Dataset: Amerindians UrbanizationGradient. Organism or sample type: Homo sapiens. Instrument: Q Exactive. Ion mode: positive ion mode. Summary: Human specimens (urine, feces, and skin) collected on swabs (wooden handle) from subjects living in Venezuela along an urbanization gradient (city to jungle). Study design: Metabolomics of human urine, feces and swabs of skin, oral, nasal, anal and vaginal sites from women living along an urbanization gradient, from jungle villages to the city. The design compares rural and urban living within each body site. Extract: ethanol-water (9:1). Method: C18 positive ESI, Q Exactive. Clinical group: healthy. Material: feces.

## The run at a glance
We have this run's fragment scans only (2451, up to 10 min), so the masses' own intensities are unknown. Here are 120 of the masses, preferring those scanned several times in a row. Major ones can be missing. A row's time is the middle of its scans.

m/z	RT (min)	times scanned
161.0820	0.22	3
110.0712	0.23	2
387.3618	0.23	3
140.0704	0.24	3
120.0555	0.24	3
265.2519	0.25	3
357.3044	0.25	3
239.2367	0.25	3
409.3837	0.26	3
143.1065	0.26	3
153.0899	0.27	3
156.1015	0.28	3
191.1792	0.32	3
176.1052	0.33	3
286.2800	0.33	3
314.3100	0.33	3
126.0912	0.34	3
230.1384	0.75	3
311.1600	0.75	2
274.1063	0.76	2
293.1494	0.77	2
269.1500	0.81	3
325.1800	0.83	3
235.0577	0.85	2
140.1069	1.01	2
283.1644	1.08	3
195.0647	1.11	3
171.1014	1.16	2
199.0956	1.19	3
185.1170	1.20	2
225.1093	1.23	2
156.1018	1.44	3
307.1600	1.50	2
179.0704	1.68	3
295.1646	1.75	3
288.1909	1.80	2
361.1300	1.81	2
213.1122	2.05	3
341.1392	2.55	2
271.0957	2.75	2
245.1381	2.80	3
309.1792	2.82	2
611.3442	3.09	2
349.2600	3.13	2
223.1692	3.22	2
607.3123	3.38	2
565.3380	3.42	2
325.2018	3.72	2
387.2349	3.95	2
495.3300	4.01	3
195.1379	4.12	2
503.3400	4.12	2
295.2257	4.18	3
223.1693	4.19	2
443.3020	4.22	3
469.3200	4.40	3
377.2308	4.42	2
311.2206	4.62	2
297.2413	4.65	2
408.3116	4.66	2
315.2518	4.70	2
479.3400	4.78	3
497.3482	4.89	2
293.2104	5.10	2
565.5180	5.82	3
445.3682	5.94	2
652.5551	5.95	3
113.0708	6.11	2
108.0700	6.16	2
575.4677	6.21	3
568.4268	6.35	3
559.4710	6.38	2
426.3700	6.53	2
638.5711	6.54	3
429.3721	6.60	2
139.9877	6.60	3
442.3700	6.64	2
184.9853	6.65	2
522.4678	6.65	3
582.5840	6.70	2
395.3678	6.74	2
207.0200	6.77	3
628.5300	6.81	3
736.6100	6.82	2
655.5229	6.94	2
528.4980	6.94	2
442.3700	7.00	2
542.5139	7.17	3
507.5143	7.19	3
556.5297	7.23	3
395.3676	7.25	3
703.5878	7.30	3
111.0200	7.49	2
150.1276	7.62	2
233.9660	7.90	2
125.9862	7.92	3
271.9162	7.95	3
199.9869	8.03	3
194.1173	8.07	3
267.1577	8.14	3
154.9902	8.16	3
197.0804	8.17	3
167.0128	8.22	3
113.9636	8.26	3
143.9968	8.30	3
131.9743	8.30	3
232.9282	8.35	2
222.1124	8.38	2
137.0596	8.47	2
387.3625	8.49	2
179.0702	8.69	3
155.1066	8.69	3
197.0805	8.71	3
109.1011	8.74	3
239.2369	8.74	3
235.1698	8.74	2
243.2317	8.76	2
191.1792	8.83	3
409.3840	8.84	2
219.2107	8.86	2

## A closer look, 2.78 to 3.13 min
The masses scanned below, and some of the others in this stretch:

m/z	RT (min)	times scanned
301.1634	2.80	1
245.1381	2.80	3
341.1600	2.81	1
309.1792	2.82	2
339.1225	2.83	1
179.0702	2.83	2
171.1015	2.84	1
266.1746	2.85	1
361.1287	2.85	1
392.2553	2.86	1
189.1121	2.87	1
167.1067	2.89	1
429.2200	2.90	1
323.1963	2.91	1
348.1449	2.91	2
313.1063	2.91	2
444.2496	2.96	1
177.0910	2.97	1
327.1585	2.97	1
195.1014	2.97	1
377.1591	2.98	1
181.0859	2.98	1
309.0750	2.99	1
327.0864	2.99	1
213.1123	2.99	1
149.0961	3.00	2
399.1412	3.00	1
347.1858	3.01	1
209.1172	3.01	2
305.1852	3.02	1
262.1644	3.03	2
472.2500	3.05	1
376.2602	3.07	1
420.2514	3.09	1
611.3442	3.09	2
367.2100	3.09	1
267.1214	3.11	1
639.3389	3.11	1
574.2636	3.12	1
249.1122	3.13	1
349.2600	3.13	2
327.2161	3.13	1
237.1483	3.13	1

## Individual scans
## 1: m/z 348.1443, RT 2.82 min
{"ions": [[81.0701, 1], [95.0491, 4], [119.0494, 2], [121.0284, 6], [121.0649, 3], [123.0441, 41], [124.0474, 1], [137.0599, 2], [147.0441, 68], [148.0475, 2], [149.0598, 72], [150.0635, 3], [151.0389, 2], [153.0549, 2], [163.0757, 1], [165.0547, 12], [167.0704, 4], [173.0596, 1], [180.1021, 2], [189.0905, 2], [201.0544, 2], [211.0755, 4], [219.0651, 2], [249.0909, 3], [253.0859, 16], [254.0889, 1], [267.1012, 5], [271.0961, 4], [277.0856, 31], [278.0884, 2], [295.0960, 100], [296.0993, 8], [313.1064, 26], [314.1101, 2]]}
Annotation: C18H22NO6+; most likely C18H18O6 as [M+NH4]+. No structure assigned. Estimated probability 0.99.
Fragment ions: 95.0491: C6H7O+; 121.0284: C7H5O2+; 123.0441: C7H7O2+; 147.0441: C9H7O2+; 149.0598: C9H9O2+; 165.0547: C9H9O3+; 253.0859: C16H13O3+; 267.1012: C17H15O3+; 271.0961: C16H15O4+ loss of C2H7NO2; 277.0856: C18H13O3+; 295.0960: C18H15O4+ loss of 2 H2O + NH3; 313.1064: C18H17O5+ loss of H2O + NH3
Candidates for C18H18O6 [M+NH4]+, with the chance of each: O=C(O)CC(c1cccc(O)c1)C(CC(=O)O)c1cccc(O)c1 (in silico): 12%; O=C(O)CCc1ccc(Oc2cc(CCC(=O)O)ccc2O)cc1: 4%; none of these: 84%

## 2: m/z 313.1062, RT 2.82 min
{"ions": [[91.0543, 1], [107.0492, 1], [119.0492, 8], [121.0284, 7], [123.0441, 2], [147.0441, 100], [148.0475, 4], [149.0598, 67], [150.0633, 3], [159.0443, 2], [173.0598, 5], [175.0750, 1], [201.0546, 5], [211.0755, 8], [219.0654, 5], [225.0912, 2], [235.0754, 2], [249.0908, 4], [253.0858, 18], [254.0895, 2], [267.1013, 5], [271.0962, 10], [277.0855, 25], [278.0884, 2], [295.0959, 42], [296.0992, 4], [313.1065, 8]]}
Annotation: Appears at about the same time as scan 1, and the two masses fit one molecule, C18H18O6, as [M+NH4]+ there and [M+H-H2O]+ here. That would make the ion C18H17O5+.
Fragment ions: 119.0492: C8H7O+; 121.0284: C7H5O2+; 147.0441: C9H7O2+; 149.0598: C9H9O2+; 173.0598: C11H9O2+; 201.0546: C12H9O3+; 211.0755: C14H11O2+; 219.0654: C12H11O4+ loss of C6H6O; 253.0858: C16H13O3+ loss of C2H4O2; 267.1013: C17H15O3+ loss of CH2O2; 271.0962: C16H15O4+ loss of C2H2O; 277.0855: C18H13O3+ loss of 2 H2O; 295.0959: C18H15O4+ loss of H2O; 313.1065: C18H17O5+ precursor

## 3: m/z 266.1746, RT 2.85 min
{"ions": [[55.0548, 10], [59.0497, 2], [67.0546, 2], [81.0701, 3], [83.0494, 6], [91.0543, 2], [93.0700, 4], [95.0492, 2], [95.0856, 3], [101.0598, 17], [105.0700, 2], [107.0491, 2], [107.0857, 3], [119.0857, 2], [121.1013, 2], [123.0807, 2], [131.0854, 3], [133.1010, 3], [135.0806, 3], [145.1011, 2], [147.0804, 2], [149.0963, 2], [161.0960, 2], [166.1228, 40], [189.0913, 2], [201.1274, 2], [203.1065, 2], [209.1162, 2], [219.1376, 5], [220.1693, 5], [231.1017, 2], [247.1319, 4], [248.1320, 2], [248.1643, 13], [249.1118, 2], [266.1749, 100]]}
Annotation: The ion is C15H24NO3+. Estimated probability 0.99.
Fragment ions: 55.0548: C4H7+; 59.0497: C3H7O+; 67.0546: C5H7+; 81.0701: C6H9+; 83.0494: C5H7O+; 91.0543: C7H7+; 93.0700: C7H9+; 95.0492: C6H7O+; 95.0856: C7H11+; 101.0598: C5H9O2+; 105.0700: C8H9+; 107.0491: C7H7O+; 107.0857: C8H11+; 119.0857: C9H11+; 123.0807: C8H11O+; 131.0854: C10H11+; 135.0806: C9H11O+; 145.1011: C11H13+; 147.0804: C10H11O+; 149.0963: C10H13O+; 161.0960: C11H13O+; 166.1228: C10H16NO+; 189.0913: C12H13O2+; 201.1274: C14H17O+; 203.1065: C13H15O2+; 209.1162: C12H17O3+ loss of C3H7N; 219.1376: C14H19O2+ loss of CH5NO; 220.1693: C14H22NO+ loss of CH2O2; 248.1643: C15H22NO2+ loss of H2O; 266.1749: C15H24NO3+ precursor

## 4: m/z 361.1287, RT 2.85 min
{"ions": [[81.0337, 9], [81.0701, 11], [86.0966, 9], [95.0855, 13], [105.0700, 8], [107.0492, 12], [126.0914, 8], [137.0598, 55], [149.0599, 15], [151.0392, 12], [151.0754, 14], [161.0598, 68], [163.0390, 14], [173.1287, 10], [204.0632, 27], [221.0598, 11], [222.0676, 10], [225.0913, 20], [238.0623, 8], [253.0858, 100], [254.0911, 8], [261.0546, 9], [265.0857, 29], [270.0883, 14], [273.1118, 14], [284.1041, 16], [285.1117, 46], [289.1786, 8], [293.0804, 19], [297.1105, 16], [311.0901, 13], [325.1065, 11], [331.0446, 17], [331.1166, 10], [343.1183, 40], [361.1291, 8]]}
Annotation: C19H21O7+; most likely C19H20O7 as [M+H]+. No structure assigned. Estimated probability 0.92.
Fragment ions: 81.0337: C5H5O+; 81.0701: C6H9+; 95.0855: C7H11+; 105.0700: C8H9+; 107.0492: C7H7O+; 137.0598: C8H9O2+; 149.0599: C9H9O2+; 151.0392: C8H7O3+; 151.0754: C9H11O2+; 161.0598: C10H9O2+; 163.0390: C9H7O3+; 225.0913: C15H13O2+; 253.0858: C16H13O3+; 261.0546: C17H9O3+; 265.0857: C17H13O3+; 270.0883: C16H14O4+•; 273.1118: C16H17O4+ loss of C3H4O3; 284.1041: C17H16O4+•; 285.1117: C17H17O4+ loss of C2H4O3; 293.0804: C18H13O4+; 297.1105: C18H17O4+ loss of CH2O2 + H2O; 311.0901: C18H15O5+; 325.1065: C19H17O5+ loss of 2 H2O; 331.1166: C18H19O6+ loss of CH2O; 343.1183: C19H19O6+ loss of H2O; 361.1291: C19H21O7+ precursor
Candidates for C19H20O7 [M+H]+, with the chance of each: Curlignan, COC(=O)c1cc(OC)c2c(c1)C(CO)C(c1ccc(O)c(OC)c1)O2: 15%; COc1cc(C2Oc3c(OC)cc(C(=O)CO)cc3C2CO)ccc1O (in silico): 5%; none of these: 80%

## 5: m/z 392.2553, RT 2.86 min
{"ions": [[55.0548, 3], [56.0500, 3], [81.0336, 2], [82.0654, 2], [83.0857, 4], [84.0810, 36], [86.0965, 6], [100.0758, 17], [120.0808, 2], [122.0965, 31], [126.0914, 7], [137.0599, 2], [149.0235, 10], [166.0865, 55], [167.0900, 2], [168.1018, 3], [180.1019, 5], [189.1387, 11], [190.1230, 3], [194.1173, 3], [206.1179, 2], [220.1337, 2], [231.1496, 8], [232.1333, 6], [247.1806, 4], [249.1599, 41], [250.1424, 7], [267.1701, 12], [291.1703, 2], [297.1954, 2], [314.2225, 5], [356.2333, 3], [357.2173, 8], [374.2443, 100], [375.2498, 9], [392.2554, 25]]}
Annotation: Ion formula probably C21H34N3O4+. A better scan would help confirm this. Estimated probability 0.80.
Fragment ions: 84.0810: C5H10N+; 86.0965: C5H12N+; 100.0758: C5H10NO+; 122.0965: C8H12N+; 126.0914: C7H12NO+; 149.0235: C8H5O3+; 166.0865: C9H12NO2+; 180.1019: C10H14NO2+; 189.1387: C12H17N2+; 231.1496: C14H19N2O+; 232.1333: C14H18NO2+; 249.1599: C14H21N2O2+; 250.1424: C14H20NO3+; 267.1701: C14H23N2O3+; 314.2225: C19H28N3O+ loss of C2H6O3; 357.2173: C21H29N2O3+ loss of H2O + NH3; 374.2443: C21H32N3O3+ loss of H2O; 392.2554: C21H34N3O4+ precursor
Candidates for C21H33N3O4 [M+H]+, with the chance of each: Leu-Leu-Phe, CC(C)CC(N)C(=O)NC(CC(C)C)C(=O)NC(Cc1ccccc1)C(=O)O: 13%; Leu-Phe-Leu, CC(C)CC(N)C(=O)NC(Cc1ccccc1)C(=O)NC(CC(C)C)C(=O)O: 7%; Leu-Ile-Phe, CCC(C)C(NC(=O)C(N)CC(C)C)C(=O)NC(Cc1ccccc1)C(=O)O: 6%; Ile-Leu-Phe, CCC(C)C(N)C(=O)NC(CC(C)C)C(=O)NC(Cc1ccccc1)C(=O)O: 4%; none of these: 70%

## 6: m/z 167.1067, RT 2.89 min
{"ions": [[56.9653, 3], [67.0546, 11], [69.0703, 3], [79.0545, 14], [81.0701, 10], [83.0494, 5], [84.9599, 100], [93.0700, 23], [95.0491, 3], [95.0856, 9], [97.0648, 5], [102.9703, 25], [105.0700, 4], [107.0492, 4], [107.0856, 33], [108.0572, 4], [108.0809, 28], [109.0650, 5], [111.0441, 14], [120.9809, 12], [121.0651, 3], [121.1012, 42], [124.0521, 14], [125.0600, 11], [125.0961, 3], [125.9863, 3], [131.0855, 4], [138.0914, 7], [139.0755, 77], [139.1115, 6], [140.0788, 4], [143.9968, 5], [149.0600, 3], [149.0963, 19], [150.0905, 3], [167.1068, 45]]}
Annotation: The ion is C10H15O2+. Estimated probability 0.99.
Fragment ions: 67.0546: C5H7+; 79.0545: C6H7+ loss of C4H8O2; 81.0701: C6H9+ loss of C4H6O2; 83.0494: C5H7O+ loss of C5H8O; 93.0700: C7H9+ loss of C3H6O2; 95.0856: C7H11+ loss of C3H4O2; 97.0648: C6H9O+ loss of C4H6O; 107.0492: C7H7O+ loss of C3H8O; 107.0856: C8H11+ loss of C2H4O2; 109.0650: C7H9O+ loss of C3H6O; 111.0441: C6H7O2+ loss of C4H8; 124.0521: C7H8O2+•; 125.0600: C7H9O2+ loss of C3H6; 131.0855: C10H11+ loss of 2 H2O; 139.0755: C8H11O2+ loss of C2H4; 139.1115: C9H15O+ loss of CO; 149.0963: C10H13O+ loss of H2O; 167.1068: C10H15O2+ precursor

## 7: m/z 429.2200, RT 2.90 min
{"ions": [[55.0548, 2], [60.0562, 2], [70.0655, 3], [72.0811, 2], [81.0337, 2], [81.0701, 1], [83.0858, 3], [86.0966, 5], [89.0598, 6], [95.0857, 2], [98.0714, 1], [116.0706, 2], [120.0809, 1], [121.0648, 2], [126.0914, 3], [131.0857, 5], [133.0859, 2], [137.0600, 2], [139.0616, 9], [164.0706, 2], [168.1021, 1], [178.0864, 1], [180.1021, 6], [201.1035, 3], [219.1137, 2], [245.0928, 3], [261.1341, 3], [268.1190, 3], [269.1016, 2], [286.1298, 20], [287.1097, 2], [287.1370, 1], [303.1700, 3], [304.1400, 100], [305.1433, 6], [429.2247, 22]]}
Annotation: By mass alone: 131.0857 C10H11+, 89.0598 C4H9O2+, 86.0966 C5H12N+. No formula scored well. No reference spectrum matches.

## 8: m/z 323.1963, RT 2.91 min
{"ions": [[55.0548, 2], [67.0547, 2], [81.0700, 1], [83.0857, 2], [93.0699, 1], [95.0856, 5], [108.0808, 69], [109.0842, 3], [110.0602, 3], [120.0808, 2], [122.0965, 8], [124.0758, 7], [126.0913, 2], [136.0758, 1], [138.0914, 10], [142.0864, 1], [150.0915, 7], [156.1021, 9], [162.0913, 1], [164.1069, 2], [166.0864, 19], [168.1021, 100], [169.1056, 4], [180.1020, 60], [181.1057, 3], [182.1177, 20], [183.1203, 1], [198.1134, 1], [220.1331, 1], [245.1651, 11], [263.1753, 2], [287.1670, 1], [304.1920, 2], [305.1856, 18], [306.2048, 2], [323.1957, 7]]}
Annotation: Ion formula probably C17H27N2O4+. Estimated probability 0.64.
Fragment ions: 95.0856: C7H11+; 108.0808: C7H10N+; 122.0965: C8H12N+; 124.0758: C7H10NO+; 138.0914: C8H12NO+; 150.0915: C9H12NO+; 156.1021: C8H14NO2+; 166.0864: C9H12NO2+; 168.1021: C9H14NO2+; 180.1020: C10H14NO2+; 182.1177: C10H16NO2+; 245.1651: C15H21N2O+ loss of C2H6O3; 305.1856: C17H25N2O3+ loss of H2O; 323.1957: C17H27N2O4+ precursor

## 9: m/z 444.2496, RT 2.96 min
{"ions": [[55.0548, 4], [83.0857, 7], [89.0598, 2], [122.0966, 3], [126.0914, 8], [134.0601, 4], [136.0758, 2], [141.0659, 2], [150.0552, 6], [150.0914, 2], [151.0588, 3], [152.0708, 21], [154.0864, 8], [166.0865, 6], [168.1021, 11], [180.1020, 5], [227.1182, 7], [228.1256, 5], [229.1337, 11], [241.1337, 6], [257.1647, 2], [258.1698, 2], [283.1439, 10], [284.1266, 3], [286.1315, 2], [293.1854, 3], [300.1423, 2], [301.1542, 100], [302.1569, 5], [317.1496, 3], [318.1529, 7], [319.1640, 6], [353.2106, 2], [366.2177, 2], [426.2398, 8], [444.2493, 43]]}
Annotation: C24H34N3O5+; most likely C24H33N3O5 as [M+H]+. No structure assigned. Estimated probability 0.90. Class: Tetrapyrroles and derivatives.
Fragment ions: 83.0857: C6H11+; 126.0914: C7H12NO+; 134.0601: C8H8NO+; 150.0552: C8H8NO2+; 152.0708: C8H10NO2+; 154.0864: C8H12NO2+; 166.0865: C9H12NO2+; 168.1021: C9H14NO2+; 180.1020: C10H14NO2+; 227.1182: C14H15N2O+; 229.1337: C14H17N2O+; 241.1337: C15H17N2O+; 283.1439: C17H19N2O2+; 301.1542: C17H21N2O3+; 319.1640: C17H23N2O4+; 426.2398: C24H32N3O4+ loss of H2O; 444.2493: C24H34N3O5+ precursor

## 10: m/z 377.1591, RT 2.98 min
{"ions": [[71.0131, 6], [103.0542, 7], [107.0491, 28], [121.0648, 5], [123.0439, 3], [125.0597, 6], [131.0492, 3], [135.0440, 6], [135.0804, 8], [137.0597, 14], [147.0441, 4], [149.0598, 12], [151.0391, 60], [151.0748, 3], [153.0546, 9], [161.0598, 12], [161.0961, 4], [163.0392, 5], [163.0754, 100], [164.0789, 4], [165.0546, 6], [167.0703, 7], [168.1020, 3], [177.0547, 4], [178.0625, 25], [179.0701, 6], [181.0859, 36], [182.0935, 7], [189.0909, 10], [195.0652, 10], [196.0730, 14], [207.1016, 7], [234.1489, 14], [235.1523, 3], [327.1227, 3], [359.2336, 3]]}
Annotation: C20H25O7+; most likely C20H24O7 as [M+H]+. No structure assigned. Estimated probability 0.90.
Fragment ions: 71.0131: C3H3O2+; 103.0542: C8H7+; 107.0491: C7H7O+; 121.0648: C8H9O+; 125.0597: C7H9O2+; 135.0440: C8H7O2+; 135.0804: C9H11O+; 137.0597: C8H9O2+; 149.0598: C9H9O2+; 151.0391: C8H7O3+; 153.0546: C8H9O3+; 161.0598: C10H9O2+; 161.0961: C11H13O+; 163.0392: C9H7O3+; 163.0754: C10H11O2+; 165.0546: C9H9O3+; 167.0703: C9H11O3+; 177.0547: C10H9O3+; 178.0625: C10H10O3+•; 179.0701: C10H11O3+; 181.0859: C10H13O3+; 189.0909: C12H13O2+; 195.0652: C10H11O4+; 196.0730: C10H12O4+•; 207.1016: C12H15O3+
Candidates for C20H24O7 [M+H]+, with the chance of each: COc1cc(C(=O)C(CO)Oc2ccc(CCCO)cc2OC)ccc1O (in silico): 14%; none of these: 86%

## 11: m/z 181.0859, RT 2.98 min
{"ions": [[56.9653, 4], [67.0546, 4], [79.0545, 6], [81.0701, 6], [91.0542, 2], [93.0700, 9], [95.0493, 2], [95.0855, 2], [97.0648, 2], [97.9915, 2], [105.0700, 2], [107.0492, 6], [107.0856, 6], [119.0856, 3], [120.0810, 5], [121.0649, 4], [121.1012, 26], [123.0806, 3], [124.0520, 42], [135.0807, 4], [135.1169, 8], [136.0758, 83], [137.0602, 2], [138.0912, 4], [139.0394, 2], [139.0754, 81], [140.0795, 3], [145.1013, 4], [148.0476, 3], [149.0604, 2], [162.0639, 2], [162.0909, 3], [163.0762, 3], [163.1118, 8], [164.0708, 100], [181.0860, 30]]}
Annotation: C10H13O3+; most likely C10H12O3 as [M+H]+. No structure assigned.

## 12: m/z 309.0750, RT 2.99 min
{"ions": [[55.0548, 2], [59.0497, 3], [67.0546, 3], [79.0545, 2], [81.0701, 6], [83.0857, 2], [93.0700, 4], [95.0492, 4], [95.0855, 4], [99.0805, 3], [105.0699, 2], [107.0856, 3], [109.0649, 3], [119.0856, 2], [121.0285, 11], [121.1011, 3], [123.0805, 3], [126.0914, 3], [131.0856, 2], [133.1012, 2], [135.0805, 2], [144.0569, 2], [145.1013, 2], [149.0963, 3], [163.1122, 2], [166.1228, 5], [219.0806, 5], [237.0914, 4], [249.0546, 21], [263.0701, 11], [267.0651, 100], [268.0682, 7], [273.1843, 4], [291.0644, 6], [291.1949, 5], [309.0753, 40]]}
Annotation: C18H13O5+; most likely C18H12O5 as [M+H]+. No structure assigned. Estimated probability 0.70.
Fragment ions: 121.0285: C7H5O2+; 219.0806: C16H11O+ loss of C2H2O4; 237.0914: C16H13O2+ loss of C2O3; 249.0546: C16H9O3+ loss of C2H4O2; 263.0701: C17H11O3+ loss of CH2O2; 267.0651: C16H11O4+ loss of C2H2O; 291.0644: C18H11O4+ loss of H2O; 309.0753: C18H13O5+ precursor

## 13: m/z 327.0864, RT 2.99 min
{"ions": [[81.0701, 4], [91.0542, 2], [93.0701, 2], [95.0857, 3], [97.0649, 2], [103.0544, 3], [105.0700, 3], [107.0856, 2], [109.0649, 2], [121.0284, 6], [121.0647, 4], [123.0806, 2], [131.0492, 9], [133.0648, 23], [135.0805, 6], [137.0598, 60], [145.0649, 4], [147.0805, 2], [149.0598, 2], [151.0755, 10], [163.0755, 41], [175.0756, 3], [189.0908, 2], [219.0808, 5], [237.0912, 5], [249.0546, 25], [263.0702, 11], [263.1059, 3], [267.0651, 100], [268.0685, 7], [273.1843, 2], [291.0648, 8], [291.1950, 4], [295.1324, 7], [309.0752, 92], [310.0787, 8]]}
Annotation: C18H15O6+; most likely C18H14O6 as [M+H]+. No structure assigned. Estimated probability 0.82.
Fragment ions: 121.0284: C7H5O2+; 121.0647: C8H9O+; 131.0492: C9H7O+; 133.0648: C9H9O+; 137.0598: C8H9O2+; 145.0649: C10H9O+; 163.0755: C10H11O2+; 219.0808: C16H11O+; 237.0912: C16H13O2+ loss of C2H2O4; 249.0546: C16H9O3+ loss of C2H6O3; 263.0702: C17H11O3+ loss of CH2O2 + H2O; 267.0651: C16H11O4+ loss of C2H4O2; 291.0648: C18H11O4+ loss of 2 H2O; 309.0752: C18H13O5+ loss of H2O

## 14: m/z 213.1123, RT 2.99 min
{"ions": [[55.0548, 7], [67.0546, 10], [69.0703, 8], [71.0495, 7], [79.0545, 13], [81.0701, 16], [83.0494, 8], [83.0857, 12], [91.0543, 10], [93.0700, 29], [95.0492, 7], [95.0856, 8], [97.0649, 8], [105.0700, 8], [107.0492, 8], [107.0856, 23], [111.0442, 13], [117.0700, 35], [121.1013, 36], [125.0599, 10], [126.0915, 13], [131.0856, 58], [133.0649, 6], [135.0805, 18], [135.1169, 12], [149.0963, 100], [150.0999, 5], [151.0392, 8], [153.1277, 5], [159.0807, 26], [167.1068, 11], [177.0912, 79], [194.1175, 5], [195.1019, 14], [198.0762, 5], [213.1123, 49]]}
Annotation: The ion is C11H17O4+. Estimated probability 1.00.
Fragment ions: 55.0548: C4H7+; 67.0546: C5H7+; 69.0703: C5H9+; 71.0495: C4H7O+; 79.0545: C6H7+; 81.0701: C6H9+; 83.0494: C5H7O+; 83.0857: C6H11+; 91.0543: C7H7+; 93.0700: C7H9+; 95.0492: C6H7O+; 95.0856: C7H11+; 97.0649: C6H9O+; 105.0700: C8H9+; 107.0492: C7H7O+; 107.0856: C8H11+; 111.0442: C6H7O2+; 117.0700: C9H9+; 125.0599: C7H9O2+ loss of C4H8O2; 131.0856: C10H11+; 133.0649: C9H9O+; 135.0805: C9H11O+ loss of C2H6O3; 149.0963: C10H13O+ loss of CH2O2 + H2O; 151.0392: C8H7O3+; 159.0807: C11H11O+ loss of 3 H2O; 167.1068: C10H15O2+ loss of CH2O2; 177.0912: C11H13O2+ loss of 2 H2O; 195.1019: C11H15O3+ loss of H2O; 213.1123: C11H17O4+ precursor

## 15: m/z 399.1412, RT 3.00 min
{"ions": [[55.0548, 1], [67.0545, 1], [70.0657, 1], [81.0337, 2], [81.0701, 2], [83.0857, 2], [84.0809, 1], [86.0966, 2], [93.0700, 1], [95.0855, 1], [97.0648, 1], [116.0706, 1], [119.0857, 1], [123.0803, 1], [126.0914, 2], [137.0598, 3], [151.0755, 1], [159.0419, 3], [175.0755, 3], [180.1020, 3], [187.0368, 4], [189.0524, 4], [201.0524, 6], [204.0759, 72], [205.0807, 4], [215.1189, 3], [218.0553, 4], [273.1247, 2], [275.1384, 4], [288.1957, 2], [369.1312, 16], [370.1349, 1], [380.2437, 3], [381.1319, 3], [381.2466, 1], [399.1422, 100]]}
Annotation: Elutes with scan 10, and the two masses fit one molecule, C20H24O7, as [M+H]+ there and [M+Na]+ here. So this ion is probably C20H24NaO7+.
Fragment ions: 159.0419: C8H8NaO2+; 187.0368: C9H8NaO3+; 189.0524: C9H10NaO3+; 201.0524: C10H10NaO3+; 204.0759: C10H13NaO3+•; 369.1312: C19H22NaO6+ loss of CH2O; 381.1319: C20H22NaO6+ loss of H2O; 399.1422: C20H24NaO7+ precursor
Candidates for C20H24O7 [M+Na]+, with the chance of each: COc1cc(C(=O)C(CO)Oc2ccc(CCCO)cc2OC)ccc1O (in silico): 21%; none of these: 79%

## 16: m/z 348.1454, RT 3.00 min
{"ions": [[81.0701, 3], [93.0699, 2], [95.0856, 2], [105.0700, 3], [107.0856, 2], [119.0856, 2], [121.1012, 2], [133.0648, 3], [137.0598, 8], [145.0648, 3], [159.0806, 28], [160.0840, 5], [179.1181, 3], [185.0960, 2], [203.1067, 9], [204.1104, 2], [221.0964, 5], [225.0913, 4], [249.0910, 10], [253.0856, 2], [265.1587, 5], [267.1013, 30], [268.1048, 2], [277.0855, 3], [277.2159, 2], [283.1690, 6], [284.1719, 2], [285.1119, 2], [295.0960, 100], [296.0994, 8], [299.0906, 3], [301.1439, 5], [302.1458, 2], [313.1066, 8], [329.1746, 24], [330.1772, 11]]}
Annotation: Ion formula probably C18H22NO6+. Estimated probability 0.53.
Fragment ions: 137.0598: C8H9O2+; 159.0806: C11H11O+; 203.1067: C13H15O2+; 221.0964: C16H13O+; 249.0910: C17H13O2+; 267.1013: C17H15O3+; 295.0960: C18H15O4+ loss of 2 H2O + NH3; 313.1066: C18H17O5+ loss of H2O + NH3

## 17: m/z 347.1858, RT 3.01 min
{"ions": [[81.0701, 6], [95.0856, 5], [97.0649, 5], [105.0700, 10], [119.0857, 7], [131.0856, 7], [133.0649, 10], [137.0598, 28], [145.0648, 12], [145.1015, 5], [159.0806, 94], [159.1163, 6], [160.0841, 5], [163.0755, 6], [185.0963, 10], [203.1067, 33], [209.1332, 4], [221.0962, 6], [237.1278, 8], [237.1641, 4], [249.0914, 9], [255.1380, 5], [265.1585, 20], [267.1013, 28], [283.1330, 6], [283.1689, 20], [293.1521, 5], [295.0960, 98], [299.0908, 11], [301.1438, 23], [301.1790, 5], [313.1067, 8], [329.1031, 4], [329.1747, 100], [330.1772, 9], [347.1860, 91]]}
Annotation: The ion is C20H27O5+. Estimated probability 0.97.
Fragment ions: 81.0701: C6H9+; 95.0856: C7H11+; 97.0649: C6H9O+; 105.0700: C8H9+; 119.0857: C9H11+; 131.0856: C10H11+; 133.0649: C9H9O+; 137.0598: C8H9O2+; 145.0648: C10H9O+; 145.1015: C11H13+; 159.0806: C11H11O+; 159.1163: C12H15+; 163.0755: C10H11O2+; 185.0963: C13H13O+; 203.1067: C13H15O2+; 209.1332: C16H17+; 237.1278: C17H17O+; 237.1641: C18H21+; 249.0914: C17H13O2+; 255.1380: C17H19O2+ loss of C3H8O3; 265.1585: C19H21O+; 267.1013: C17H15O3+; 283.1330: C18H19O3+; 283.1689: C19H23O2+ loss of CH2O2 + H2O; 293.1521: C20H21O2+ loss of 3 H2O; 301.1438: C18H21O4+ loss of C2H6O; 301.1790: C19H25O3+ loss of CH2O2; 329.1747: C20H25O4+ loss of H2O; 347.1860: C20H27O5+ precursor
Candidates for C20H26O5 [M+H]+, with the chance of each: Gibberellin A44, C=C1CC23CC1(O)CCC2C12CCCC(C)(C(=O)OC1)C2C3C(=O)O: 6%; CC12CC(=O)c3occc3C1CCC13CC(O)(CO)C(O)(CCC12)C3: 4%; CC12CCC3c4ccc(O)cc4CCC3C1CC(O)(CC(=O)O)C2O: 4%; none of these: 86%

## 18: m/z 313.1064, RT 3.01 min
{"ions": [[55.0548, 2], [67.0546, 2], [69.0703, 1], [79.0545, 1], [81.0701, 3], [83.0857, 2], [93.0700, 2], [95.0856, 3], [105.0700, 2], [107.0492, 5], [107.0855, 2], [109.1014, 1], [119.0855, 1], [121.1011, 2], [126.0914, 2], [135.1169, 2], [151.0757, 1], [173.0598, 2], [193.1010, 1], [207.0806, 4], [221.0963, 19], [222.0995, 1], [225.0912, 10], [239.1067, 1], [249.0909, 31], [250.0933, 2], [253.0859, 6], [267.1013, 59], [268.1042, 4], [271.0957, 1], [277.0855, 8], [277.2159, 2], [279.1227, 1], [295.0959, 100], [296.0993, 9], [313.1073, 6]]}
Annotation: Comes out with scan 1, and the two masses fit one molecule, C18H18O6, as [M+NH4]+ there and [M+H-H2O]+ here. The ion is then C18H17O5+.
Fragment ions: 107.0492: C7H7O+; 207.0806: C15H11O+; 221.0963: C16H13O+ loss of C2H4O4; 225.0912: C15H13O2+ loss of C3H4O3; 249.0909: C17H13O2+ loss of CH2O2 + H2O; 253.0859: C16H13O3+ loss of C2H4O2; 267.1013: C17H15O3+ loss of CH2O2; 277.0855: C18H13O3+ loss of 2 H2O; 295.0959: C18H15O4+ loss of H2O; 313.1073: C18H17O5+ precursor

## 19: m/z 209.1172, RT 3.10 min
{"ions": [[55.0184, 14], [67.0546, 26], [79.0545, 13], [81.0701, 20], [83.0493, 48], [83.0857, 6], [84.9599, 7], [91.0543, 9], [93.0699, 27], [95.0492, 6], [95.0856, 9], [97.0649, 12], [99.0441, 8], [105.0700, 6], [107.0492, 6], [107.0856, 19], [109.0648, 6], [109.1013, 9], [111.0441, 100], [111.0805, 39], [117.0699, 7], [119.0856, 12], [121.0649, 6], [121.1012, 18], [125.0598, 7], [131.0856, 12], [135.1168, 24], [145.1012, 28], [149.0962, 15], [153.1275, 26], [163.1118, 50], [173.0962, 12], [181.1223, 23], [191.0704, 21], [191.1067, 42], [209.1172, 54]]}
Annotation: The ion is C12H17O3+. Possibly formed in the source. Estimated probability 1.00.
Fragment ions: 55.0184: C3H3O+; 67.0546: C5H7+; 79.0545: C6H7+; 81.0701: C6H9+; 83.0493: C5H7O+; 83.0857: C6H11+; 91.0543: C7H7+; 93.0699: C7H9+; 95.0492: C6H7O+; 95.0856: C7H11+; 97.0649: C6H9O+; 99.0441: C5H7O2+; 105.0700: C8H9+; 107.0492: C7H7O+; 107.0856: C8H11+; 109.0648: C7H9O+; 109.1013: C8H13+; 111.0441: C6H7O2+ loss of C6H10O; 111.0805: C7H11O+ loss of C5H6O2; 117.0699: C9H9+ loss of C3H8O3; 119.0856: C9H11+ loss of C3H6O3; 121.0649: C8H9O+ loss of C4H8O2; 125.0598: C7H9O2+ loss of C5H8O; 131.0856: C10H11+ loss of C2H6O3; 145.1012: C11H13+ loss of CH2O2 + H2O; 149.0962: C10H13O+ loss of C2H4O2; 153.1275: C10H17O+ loss of C2O2; 163.1118: C11H15O+ loss of CH2O2; 173.0962: C12H13O+ loss of 2 H2O; 181.1223: C11H17O2+ loss of CO; 191.1067: C12H15O2+ loss of H2O; 209.1172: C12H17O3+ precursor

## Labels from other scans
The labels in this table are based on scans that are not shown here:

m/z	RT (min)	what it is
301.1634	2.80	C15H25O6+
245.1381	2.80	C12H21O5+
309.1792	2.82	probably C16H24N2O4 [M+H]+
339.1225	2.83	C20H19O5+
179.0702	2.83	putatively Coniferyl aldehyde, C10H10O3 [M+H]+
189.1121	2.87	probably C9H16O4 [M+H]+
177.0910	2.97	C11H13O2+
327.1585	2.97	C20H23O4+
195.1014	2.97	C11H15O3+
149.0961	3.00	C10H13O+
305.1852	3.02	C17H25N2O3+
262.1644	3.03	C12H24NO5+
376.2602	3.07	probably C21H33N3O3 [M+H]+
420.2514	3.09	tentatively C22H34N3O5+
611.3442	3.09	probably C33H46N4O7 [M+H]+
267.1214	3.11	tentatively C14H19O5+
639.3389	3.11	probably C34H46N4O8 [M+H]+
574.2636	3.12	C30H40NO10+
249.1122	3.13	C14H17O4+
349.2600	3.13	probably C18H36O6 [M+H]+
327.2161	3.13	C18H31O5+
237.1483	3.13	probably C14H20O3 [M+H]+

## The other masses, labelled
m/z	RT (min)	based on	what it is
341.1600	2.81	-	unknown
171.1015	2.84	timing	probably [M+H-H2O]+ of the molecule that gives 189.1121 (C9H16O4)
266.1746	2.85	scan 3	C15H24NO3+
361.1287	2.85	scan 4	probably C19H20O7 [M+H]+
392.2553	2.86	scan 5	tentatively C21H34N3O4+
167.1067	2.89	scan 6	C10H15O2+
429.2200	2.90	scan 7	unknown
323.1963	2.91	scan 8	tentatively C17H27N2O4+
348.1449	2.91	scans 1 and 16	probably C18H18O6 [M+NH4]+
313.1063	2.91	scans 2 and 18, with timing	probably [M+H-H2O]+ of the molecule that gives 348.1449 (C18H18O6)
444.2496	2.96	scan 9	probably C24H33N3O5 [M+H]+
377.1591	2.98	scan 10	probably C20H24O7 [M+H]+
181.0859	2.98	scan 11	probably C10H12O3 [M+H]+
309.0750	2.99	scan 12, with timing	probably [M+H-H2O]+ of the molecule that gives 327.0864 (C18H14O6)
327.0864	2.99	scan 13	probably C18H14O6 [M+H]+
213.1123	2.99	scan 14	C11H17O4+
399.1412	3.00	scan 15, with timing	probably [M+Na]+ of the molecule that gives 377.1591 (C20H24O7)
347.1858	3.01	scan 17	C20H27O5+
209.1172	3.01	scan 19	C12H17O3+
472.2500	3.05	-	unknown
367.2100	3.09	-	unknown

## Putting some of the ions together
- At 2.87 min, 2 masses probably come from one molecule, C9H16O4: 189.1121 [M+H]+ and 171.1015 [M+H-H2O]+.
- At 2.91 min, 2 masses probably come from one molecule, C18H18O6: 348.1449 [M+NH4]+ and 313.1063 [M+H-H2O]+.
- At 2.98 min, 2 masses probably come from one molecule, C20H24O7: 377.1591 [M+H]+ and 399.1412 [M+Na]+.
- At 2.99 min, 2 masses probably come from one molecule, C18H14O6: 327.0864 [M+H]+ and 309.0750 [M+H-H2O]+.